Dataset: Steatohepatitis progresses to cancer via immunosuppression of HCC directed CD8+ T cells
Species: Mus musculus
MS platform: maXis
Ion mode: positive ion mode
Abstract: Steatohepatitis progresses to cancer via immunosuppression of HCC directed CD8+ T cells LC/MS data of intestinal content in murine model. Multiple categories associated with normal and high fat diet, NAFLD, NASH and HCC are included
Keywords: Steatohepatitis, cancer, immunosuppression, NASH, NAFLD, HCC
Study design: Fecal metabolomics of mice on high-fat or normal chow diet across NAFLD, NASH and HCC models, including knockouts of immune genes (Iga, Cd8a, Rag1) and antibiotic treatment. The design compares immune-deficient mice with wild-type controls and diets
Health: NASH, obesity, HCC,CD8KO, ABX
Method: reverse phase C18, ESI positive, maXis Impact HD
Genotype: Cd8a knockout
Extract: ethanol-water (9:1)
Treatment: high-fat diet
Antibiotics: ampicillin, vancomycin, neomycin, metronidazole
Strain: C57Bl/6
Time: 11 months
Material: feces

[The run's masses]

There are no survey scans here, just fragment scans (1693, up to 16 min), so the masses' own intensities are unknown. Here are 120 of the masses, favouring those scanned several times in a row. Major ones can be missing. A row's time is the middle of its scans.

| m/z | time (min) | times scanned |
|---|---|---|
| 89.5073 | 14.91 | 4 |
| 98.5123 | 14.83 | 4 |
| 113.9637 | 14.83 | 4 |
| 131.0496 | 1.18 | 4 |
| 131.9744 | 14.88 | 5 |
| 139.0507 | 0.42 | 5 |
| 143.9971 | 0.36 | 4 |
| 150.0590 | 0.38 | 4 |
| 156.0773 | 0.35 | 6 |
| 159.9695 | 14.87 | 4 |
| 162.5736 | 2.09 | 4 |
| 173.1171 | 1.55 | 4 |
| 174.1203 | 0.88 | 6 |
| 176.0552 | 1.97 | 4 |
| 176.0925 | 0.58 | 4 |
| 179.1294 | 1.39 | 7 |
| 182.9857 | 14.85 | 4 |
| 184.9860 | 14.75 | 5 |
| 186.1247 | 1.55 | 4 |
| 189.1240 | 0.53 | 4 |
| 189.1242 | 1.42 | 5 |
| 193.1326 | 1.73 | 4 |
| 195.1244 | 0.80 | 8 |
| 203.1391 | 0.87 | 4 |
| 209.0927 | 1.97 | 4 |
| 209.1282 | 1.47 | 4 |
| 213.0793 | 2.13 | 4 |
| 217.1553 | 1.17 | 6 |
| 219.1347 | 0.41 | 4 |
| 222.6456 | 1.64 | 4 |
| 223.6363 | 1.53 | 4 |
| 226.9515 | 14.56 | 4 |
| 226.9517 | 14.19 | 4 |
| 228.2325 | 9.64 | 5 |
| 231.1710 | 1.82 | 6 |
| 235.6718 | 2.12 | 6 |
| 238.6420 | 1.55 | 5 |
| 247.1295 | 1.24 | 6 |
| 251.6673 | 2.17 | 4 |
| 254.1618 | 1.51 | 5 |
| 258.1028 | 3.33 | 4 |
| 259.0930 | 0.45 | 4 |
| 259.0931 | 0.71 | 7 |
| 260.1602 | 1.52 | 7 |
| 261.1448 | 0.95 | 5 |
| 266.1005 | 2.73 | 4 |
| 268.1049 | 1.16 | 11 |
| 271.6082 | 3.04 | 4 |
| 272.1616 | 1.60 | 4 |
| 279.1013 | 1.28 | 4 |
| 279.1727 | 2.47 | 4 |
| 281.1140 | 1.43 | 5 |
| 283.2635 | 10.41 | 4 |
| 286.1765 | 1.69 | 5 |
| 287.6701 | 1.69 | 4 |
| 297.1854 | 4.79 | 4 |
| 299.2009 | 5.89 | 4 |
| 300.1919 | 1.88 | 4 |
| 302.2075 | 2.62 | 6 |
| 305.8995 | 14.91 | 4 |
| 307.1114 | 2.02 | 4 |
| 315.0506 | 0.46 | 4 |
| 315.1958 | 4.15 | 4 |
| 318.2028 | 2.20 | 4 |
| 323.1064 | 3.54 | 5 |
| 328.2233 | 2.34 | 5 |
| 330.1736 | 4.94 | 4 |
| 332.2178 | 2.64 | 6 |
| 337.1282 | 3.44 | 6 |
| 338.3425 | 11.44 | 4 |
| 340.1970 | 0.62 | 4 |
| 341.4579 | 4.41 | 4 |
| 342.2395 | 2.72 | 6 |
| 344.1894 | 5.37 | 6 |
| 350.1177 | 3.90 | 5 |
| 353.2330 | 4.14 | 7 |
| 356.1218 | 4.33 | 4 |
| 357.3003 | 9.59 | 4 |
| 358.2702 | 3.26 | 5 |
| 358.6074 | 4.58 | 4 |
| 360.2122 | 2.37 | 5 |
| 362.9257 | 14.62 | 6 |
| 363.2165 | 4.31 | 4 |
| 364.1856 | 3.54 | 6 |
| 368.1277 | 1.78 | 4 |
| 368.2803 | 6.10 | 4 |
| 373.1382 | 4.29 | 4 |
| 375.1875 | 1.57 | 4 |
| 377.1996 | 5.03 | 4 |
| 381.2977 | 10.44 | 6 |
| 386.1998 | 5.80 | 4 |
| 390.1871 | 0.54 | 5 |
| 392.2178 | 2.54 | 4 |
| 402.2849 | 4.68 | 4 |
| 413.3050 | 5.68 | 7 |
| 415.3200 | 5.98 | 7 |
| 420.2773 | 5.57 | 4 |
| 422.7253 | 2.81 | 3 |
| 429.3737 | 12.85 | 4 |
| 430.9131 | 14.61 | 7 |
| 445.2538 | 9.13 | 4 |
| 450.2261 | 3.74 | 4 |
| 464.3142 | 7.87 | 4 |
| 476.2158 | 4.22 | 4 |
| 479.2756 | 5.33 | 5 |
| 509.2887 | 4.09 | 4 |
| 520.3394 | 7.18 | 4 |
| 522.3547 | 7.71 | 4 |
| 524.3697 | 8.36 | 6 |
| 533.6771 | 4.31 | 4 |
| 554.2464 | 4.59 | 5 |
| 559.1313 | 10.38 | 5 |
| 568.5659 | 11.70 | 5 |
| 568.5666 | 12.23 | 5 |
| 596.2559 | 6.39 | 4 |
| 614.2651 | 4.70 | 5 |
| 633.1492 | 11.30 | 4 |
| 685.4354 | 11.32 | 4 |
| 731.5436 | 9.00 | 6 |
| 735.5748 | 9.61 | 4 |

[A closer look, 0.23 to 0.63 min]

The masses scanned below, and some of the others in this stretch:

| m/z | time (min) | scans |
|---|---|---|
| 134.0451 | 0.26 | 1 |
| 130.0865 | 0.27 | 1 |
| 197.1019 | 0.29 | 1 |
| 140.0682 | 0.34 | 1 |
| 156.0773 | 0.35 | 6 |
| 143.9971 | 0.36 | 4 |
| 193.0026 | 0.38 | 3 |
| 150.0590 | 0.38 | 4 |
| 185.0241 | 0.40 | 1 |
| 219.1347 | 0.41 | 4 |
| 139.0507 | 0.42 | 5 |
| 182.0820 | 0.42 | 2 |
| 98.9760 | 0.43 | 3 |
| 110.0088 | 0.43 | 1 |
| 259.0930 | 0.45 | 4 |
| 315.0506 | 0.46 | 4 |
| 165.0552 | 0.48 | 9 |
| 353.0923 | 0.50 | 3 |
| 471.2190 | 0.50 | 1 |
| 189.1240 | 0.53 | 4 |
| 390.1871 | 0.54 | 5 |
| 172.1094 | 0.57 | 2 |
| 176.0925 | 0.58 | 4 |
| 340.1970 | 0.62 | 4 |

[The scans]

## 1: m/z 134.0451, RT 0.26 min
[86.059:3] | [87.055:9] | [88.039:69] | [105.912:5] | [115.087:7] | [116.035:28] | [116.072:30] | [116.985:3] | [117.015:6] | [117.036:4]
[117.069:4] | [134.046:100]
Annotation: Mass differences fit H2O to 116.035, CH2O2 to 88.039. Small ions: 88.039 C3H6NO2+. No formula scored well. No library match.

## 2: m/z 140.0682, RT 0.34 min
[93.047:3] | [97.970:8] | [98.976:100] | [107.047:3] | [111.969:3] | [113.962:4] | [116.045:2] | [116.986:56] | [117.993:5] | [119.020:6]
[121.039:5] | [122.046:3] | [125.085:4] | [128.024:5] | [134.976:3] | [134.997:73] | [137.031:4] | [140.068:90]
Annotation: Tentative composition C5H11NNaO2+. Another ion of the same compound would help confirm this. Much of the strong signal is not assigned to this ion.

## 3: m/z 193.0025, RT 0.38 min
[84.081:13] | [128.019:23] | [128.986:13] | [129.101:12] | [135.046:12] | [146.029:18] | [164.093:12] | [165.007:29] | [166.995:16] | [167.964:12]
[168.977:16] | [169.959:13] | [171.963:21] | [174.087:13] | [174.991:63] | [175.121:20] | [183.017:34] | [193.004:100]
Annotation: Mass differences fit H2O to 174.991, CO to 165.007, CH2O2 + H2O to 128.986. No formula scored well. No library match.

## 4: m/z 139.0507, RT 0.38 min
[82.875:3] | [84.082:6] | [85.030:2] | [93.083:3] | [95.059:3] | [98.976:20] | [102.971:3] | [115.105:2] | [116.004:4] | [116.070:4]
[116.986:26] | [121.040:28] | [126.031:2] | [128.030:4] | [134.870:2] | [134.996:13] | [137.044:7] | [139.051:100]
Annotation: Likely formula C6H6N2O2 ([M+H]+, ion C6H7N2O2+).

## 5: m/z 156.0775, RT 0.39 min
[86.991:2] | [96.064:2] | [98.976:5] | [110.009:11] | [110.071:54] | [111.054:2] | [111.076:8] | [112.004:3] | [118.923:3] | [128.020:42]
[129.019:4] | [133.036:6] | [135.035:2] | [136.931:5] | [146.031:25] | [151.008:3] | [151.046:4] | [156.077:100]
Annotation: Likely histidine, NC(Cc1c[nH]cn1)C(=O)O (C6H9N3O2, [M+H]+).

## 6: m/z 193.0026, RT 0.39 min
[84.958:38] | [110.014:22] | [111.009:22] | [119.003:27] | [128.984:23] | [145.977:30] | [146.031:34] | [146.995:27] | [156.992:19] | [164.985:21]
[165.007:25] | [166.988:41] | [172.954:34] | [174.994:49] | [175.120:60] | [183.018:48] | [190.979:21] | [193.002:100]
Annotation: Mass differences fit CO to 165.007, C2H2O3 to 119.003. No formula scored well. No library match.

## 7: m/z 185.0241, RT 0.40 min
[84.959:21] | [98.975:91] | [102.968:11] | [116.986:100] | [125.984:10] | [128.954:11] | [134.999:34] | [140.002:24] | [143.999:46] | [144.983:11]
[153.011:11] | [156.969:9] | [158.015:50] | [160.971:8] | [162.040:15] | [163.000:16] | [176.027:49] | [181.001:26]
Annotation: Mass differences fit HCN to 158.015, CH3NO to 140.002. No formula scored well. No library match.

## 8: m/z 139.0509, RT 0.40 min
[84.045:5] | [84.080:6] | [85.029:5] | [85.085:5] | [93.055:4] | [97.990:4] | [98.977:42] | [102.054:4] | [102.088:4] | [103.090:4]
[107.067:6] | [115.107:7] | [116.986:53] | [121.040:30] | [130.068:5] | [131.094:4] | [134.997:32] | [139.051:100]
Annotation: Composition C6H7N2O2+; not identified further.

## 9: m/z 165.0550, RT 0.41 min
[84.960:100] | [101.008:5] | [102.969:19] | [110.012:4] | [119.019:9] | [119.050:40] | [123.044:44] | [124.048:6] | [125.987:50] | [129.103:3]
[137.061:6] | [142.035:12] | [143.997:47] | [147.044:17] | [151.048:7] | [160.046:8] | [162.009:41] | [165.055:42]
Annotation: Composition C9H9O3+; not identified further. Much of the strong signal is not assigned to this ion.

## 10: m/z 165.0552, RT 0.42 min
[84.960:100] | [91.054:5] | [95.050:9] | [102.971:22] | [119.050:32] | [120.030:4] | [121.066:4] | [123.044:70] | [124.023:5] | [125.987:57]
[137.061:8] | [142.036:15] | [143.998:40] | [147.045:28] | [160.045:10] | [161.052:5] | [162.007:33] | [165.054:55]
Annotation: Composition C9H9O3+; not identified further. Much of the strong signal is not assigned to this ion.

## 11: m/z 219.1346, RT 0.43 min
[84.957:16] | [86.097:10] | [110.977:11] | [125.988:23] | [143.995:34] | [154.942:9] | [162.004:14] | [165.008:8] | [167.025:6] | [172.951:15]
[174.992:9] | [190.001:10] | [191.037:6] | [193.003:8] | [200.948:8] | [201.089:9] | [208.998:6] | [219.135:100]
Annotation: Composition C9H19N2O4+; not identified further. A better scan would help confirm this.

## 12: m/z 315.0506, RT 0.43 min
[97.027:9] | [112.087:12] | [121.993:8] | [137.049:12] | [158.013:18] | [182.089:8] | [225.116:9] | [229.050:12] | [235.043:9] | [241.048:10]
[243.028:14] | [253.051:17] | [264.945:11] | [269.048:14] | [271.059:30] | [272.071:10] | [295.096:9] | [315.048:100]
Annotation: Tentative composition C16H11O7+.

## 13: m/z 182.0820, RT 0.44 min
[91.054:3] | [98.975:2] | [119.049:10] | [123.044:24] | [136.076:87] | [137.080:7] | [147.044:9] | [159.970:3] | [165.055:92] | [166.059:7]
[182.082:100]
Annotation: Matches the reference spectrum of Tyrosine. Formula C9H11NO3, ion [M+H]+, structure NC(Cc1ccc(O)cc1)C(=O)O. Class: Carboxylic acids and derivatives.
Fragment ions: 91.054: C7H7+ (C2H5NO3 lost) | 119.049: C8H7O+ (CH5NO2 lost) | 123.044: C7H7O2+ (C2H5NO lost) | 136.076: C8H10NO+ (CH2O2 lost) | 147.044: C9H7O2+ (H2O + NH3 lost) | 165.055: C9H9O3+ (NH3 lost) | 182.082: C9H12NO3+ precursor

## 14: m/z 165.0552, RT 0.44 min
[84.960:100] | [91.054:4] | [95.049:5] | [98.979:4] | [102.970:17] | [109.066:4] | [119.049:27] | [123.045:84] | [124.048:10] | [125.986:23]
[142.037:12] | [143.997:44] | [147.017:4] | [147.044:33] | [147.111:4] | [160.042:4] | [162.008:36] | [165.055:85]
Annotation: Elutes with scan 13, and together they fit one molecule, C9H11NO3, as [M+H]+ there and [M+H-NH3]+ here. The ion is then C9H9O3+.

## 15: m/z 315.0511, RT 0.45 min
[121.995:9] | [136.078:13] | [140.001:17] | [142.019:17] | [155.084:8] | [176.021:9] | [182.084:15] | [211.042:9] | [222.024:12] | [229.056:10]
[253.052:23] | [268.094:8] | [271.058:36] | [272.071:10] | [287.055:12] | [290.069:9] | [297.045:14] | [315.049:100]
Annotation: Mass differences fit CO to 287.055. No formula scored well. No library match.

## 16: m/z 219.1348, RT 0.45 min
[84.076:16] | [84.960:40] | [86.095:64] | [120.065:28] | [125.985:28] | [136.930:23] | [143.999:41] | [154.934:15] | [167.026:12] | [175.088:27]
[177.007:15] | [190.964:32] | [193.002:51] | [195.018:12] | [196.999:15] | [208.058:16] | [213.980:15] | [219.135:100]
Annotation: Tentative composition C9H19N2O4+. A better scan would help confirm this. Much of the strong signal is not assigned to this ion.

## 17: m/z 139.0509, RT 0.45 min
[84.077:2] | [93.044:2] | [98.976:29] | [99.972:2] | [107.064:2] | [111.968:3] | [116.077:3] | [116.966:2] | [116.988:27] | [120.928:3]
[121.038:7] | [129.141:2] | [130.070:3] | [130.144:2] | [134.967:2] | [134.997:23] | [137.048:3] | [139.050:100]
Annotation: Composition C6H7N2O2+; not identified further.

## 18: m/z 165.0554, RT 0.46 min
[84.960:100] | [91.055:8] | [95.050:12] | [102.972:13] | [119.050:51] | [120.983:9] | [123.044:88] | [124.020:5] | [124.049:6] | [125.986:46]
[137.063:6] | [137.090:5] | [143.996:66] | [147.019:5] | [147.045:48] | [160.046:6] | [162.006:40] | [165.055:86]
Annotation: Elutes with scan 13, and together they fit one molecule, C9H11NO3, as [M+H]+ there and [M+H-NH3]+ here. So this ion is probably C9H9O3+.

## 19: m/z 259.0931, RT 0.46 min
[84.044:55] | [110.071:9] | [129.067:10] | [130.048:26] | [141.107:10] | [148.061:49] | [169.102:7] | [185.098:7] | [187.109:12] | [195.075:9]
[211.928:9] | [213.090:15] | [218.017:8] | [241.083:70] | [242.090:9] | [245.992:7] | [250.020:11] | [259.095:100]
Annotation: Likely formula C10H14N2O6 ([M+H]+, ion C10H15N2O6+). Estimated probability 0.81. Likely class: Carboxylic acids and derivatives.
Fragment ions: 84.044: C4H6NO+ (C6H9NO5 lost) | 129.067: C5H9N2O2+ (C5H6O4 lost) | 148.061: C5H10NO4+ (C5H5NO2 lost) | 187.109: C8H15N2O3+ (C2O3 lost) | 195.075: C9H11N2O3+ (CH2O2 + H2O lost) | 241.083: C10H13N2O5+ (H2O lost) | 259.095: C10H15N2O6+ precursor
Possible structures for C10H14N2O6 [M+H]+ (probability): O=C(O)CCC1N=C(O)C(CCC(=O)O)N=C1O 37% | PyroGlu-Glu, O=C(O)CCC(NC(=O)C1CCC(=O)N1)C(=O)O 21% | none of these 42%

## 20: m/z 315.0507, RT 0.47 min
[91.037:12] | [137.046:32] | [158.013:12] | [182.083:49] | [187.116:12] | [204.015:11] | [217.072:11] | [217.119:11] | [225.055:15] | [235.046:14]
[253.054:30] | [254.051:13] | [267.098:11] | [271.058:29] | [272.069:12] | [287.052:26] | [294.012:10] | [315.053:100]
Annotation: Tentative composition C16H12ClN2O3+. A better scan would help confirm this.

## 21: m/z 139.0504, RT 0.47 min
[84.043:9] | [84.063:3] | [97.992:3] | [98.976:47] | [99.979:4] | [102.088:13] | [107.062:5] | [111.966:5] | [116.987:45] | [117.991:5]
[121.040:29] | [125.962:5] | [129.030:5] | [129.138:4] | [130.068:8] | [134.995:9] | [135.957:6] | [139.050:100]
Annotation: Likely formula C6H6N2O2 ([M+H]+, ion C6H7N2O2+).

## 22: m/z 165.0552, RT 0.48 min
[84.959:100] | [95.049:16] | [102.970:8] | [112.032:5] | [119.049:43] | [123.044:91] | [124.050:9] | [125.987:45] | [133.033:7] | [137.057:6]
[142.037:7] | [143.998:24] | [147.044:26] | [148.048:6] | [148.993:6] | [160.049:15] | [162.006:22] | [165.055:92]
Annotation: Comes out with scan 13, and together they fit one molecule, C9H11NO3, as [M+H]+ there and [M+H-NH3]+ here. So this ion is probably C9H9O3+.

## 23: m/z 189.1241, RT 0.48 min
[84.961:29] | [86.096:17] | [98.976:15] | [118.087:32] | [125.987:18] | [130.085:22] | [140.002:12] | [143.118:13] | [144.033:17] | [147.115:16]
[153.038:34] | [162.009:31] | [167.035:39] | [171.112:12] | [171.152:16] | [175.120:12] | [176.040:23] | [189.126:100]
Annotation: Tentative composition C8H17N2O3+. Much of the strong signal is not assigned to this ion.

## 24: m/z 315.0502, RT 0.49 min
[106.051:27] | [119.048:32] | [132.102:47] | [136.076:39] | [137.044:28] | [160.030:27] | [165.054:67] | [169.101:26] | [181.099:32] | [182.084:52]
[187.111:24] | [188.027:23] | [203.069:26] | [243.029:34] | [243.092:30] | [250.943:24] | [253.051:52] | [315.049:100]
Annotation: Tentative composition C16H11O7+. Much of the strong signal is not assigned to this ion.

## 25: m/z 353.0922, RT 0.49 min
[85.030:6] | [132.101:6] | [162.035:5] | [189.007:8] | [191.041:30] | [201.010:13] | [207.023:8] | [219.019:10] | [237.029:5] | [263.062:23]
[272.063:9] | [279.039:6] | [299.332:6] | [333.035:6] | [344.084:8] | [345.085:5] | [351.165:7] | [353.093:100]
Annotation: Mass differences fit C6H10O5 to 191.041. Small ions: 85.030 C4H5O2+. Ranked ion formulas (unconfirmed): C14H17N4O5S+ 0.15. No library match.

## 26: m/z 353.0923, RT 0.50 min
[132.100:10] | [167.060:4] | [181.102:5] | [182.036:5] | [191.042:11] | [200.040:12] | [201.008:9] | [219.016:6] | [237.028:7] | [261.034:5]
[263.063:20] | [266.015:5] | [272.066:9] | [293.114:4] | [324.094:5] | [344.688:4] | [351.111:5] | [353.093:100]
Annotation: Ranked ion formulas (unconfirmed): C14H17N4O5S+ 0.13. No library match.

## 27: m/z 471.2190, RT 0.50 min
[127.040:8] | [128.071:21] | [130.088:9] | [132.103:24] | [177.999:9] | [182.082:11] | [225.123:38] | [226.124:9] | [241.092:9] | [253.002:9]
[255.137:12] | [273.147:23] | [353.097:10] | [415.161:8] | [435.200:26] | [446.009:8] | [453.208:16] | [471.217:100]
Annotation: Composition C18H35N2O12+; not identified further. A better scan would help confirm this. Estimated probability 0.91.
Fragment ions: 127.040: C6H7O3+ | 128.071: C6H10NO2+ | 132.103: C6H14NO2+ | 177.999: C4H4NO7+ | 182.082: C9H12NO3+ | 225.123: C11H17N2O3+ | 241.092: C8H17O8+ | 255.137: C17H19O2+ | 435.200: C18H31N2O10+ (2 H2O lost) | 453.208: C18H33N2O11+ (H2O lost) | 471.217: C18H35N2O12+ precursor

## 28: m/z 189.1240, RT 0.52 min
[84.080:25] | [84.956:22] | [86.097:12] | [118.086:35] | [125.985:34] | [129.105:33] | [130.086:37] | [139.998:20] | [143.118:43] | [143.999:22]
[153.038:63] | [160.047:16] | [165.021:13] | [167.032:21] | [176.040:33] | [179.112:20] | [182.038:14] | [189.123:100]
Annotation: Tentative composition C8H17N2O3+. Much of the strong signal is not assigned to this ion.

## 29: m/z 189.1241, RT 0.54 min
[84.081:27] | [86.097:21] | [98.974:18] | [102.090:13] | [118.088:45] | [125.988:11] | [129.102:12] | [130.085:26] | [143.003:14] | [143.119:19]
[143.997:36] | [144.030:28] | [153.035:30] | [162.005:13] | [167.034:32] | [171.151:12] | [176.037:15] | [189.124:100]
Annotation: Composition C8H17N2O3+; not identified further. A better scan would help confirm this. Much of the strong signal is not assigned to this ion.

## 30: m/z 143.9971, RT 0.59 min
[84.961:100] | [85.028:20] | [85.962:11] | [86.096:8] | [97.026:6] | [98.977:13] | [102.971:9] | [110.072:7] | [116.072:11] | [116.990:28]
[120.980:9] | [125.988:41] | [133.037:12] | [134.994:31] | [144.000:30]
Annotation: Mass differences fit H2O to 125.988, CH3NO to 98.977. No formula scored well. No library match.

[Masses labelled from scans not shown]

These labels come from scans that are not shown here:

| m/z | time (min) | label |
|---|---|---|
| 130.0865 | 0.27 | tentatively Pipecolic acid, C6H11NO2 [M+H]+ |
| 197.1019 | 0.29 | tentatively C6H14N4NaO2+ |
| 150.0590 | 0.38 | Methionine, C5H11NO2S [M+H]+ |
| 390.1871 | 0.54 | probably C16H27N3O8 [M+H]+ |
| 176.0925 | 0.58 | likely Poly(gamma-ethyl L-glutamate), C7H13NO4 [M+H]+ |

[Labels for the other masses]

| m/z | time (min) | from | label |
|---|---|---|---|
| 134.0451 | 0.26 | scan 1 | unknown |
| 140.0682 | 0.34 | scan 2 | tentatively C5H11NNaO2+ (the spectrum may be mixed) |
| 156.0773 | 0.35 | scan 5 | likely histidine, C6H9N3O2 [M+H]+ |
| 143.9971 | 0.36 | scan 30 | unknown |
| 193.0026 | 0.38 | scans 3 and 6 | unknown |
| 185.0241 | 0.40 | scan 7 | unknown |
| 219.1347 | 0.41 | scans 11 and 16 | probably C9H19N2O4+ |
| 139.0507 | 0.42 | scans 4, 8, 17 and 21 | probably C6H6N2O2 [M+H]+ |
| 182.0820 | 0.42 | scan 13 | putatively Tyrosine, C9H11NO3 [M+H]+ |
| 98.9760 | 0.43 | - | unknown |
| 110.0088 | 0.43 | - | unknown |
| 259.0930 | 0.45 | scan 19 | probably C10H14N2O6 [M+H]+ |
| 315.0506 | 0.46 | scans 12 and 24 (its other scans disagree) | tentatively C16H11O7+ |
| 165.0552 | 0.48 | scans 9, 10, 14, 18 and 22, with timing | probably [M+H-NH3]+ of the molecule that gives 182.0820 (putatively Tyrosine) |
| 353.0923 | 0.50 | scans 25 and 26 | unknown |
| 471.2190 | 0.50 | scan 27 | probably C18H35N2O12+ |
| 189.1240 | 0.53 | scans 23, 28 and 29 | tentatively C8H17N2O3+ (the spectrum may be mixed) |
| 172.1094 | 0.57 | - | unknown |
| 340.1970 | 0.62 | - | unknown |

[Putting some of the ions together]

- At 0.42 min, 2 masses probably come from one molecule, putatively Tyrosine (C9H11NO3): 182.0820 [M+H]+ and 165.0552 [M+H-NH3]+.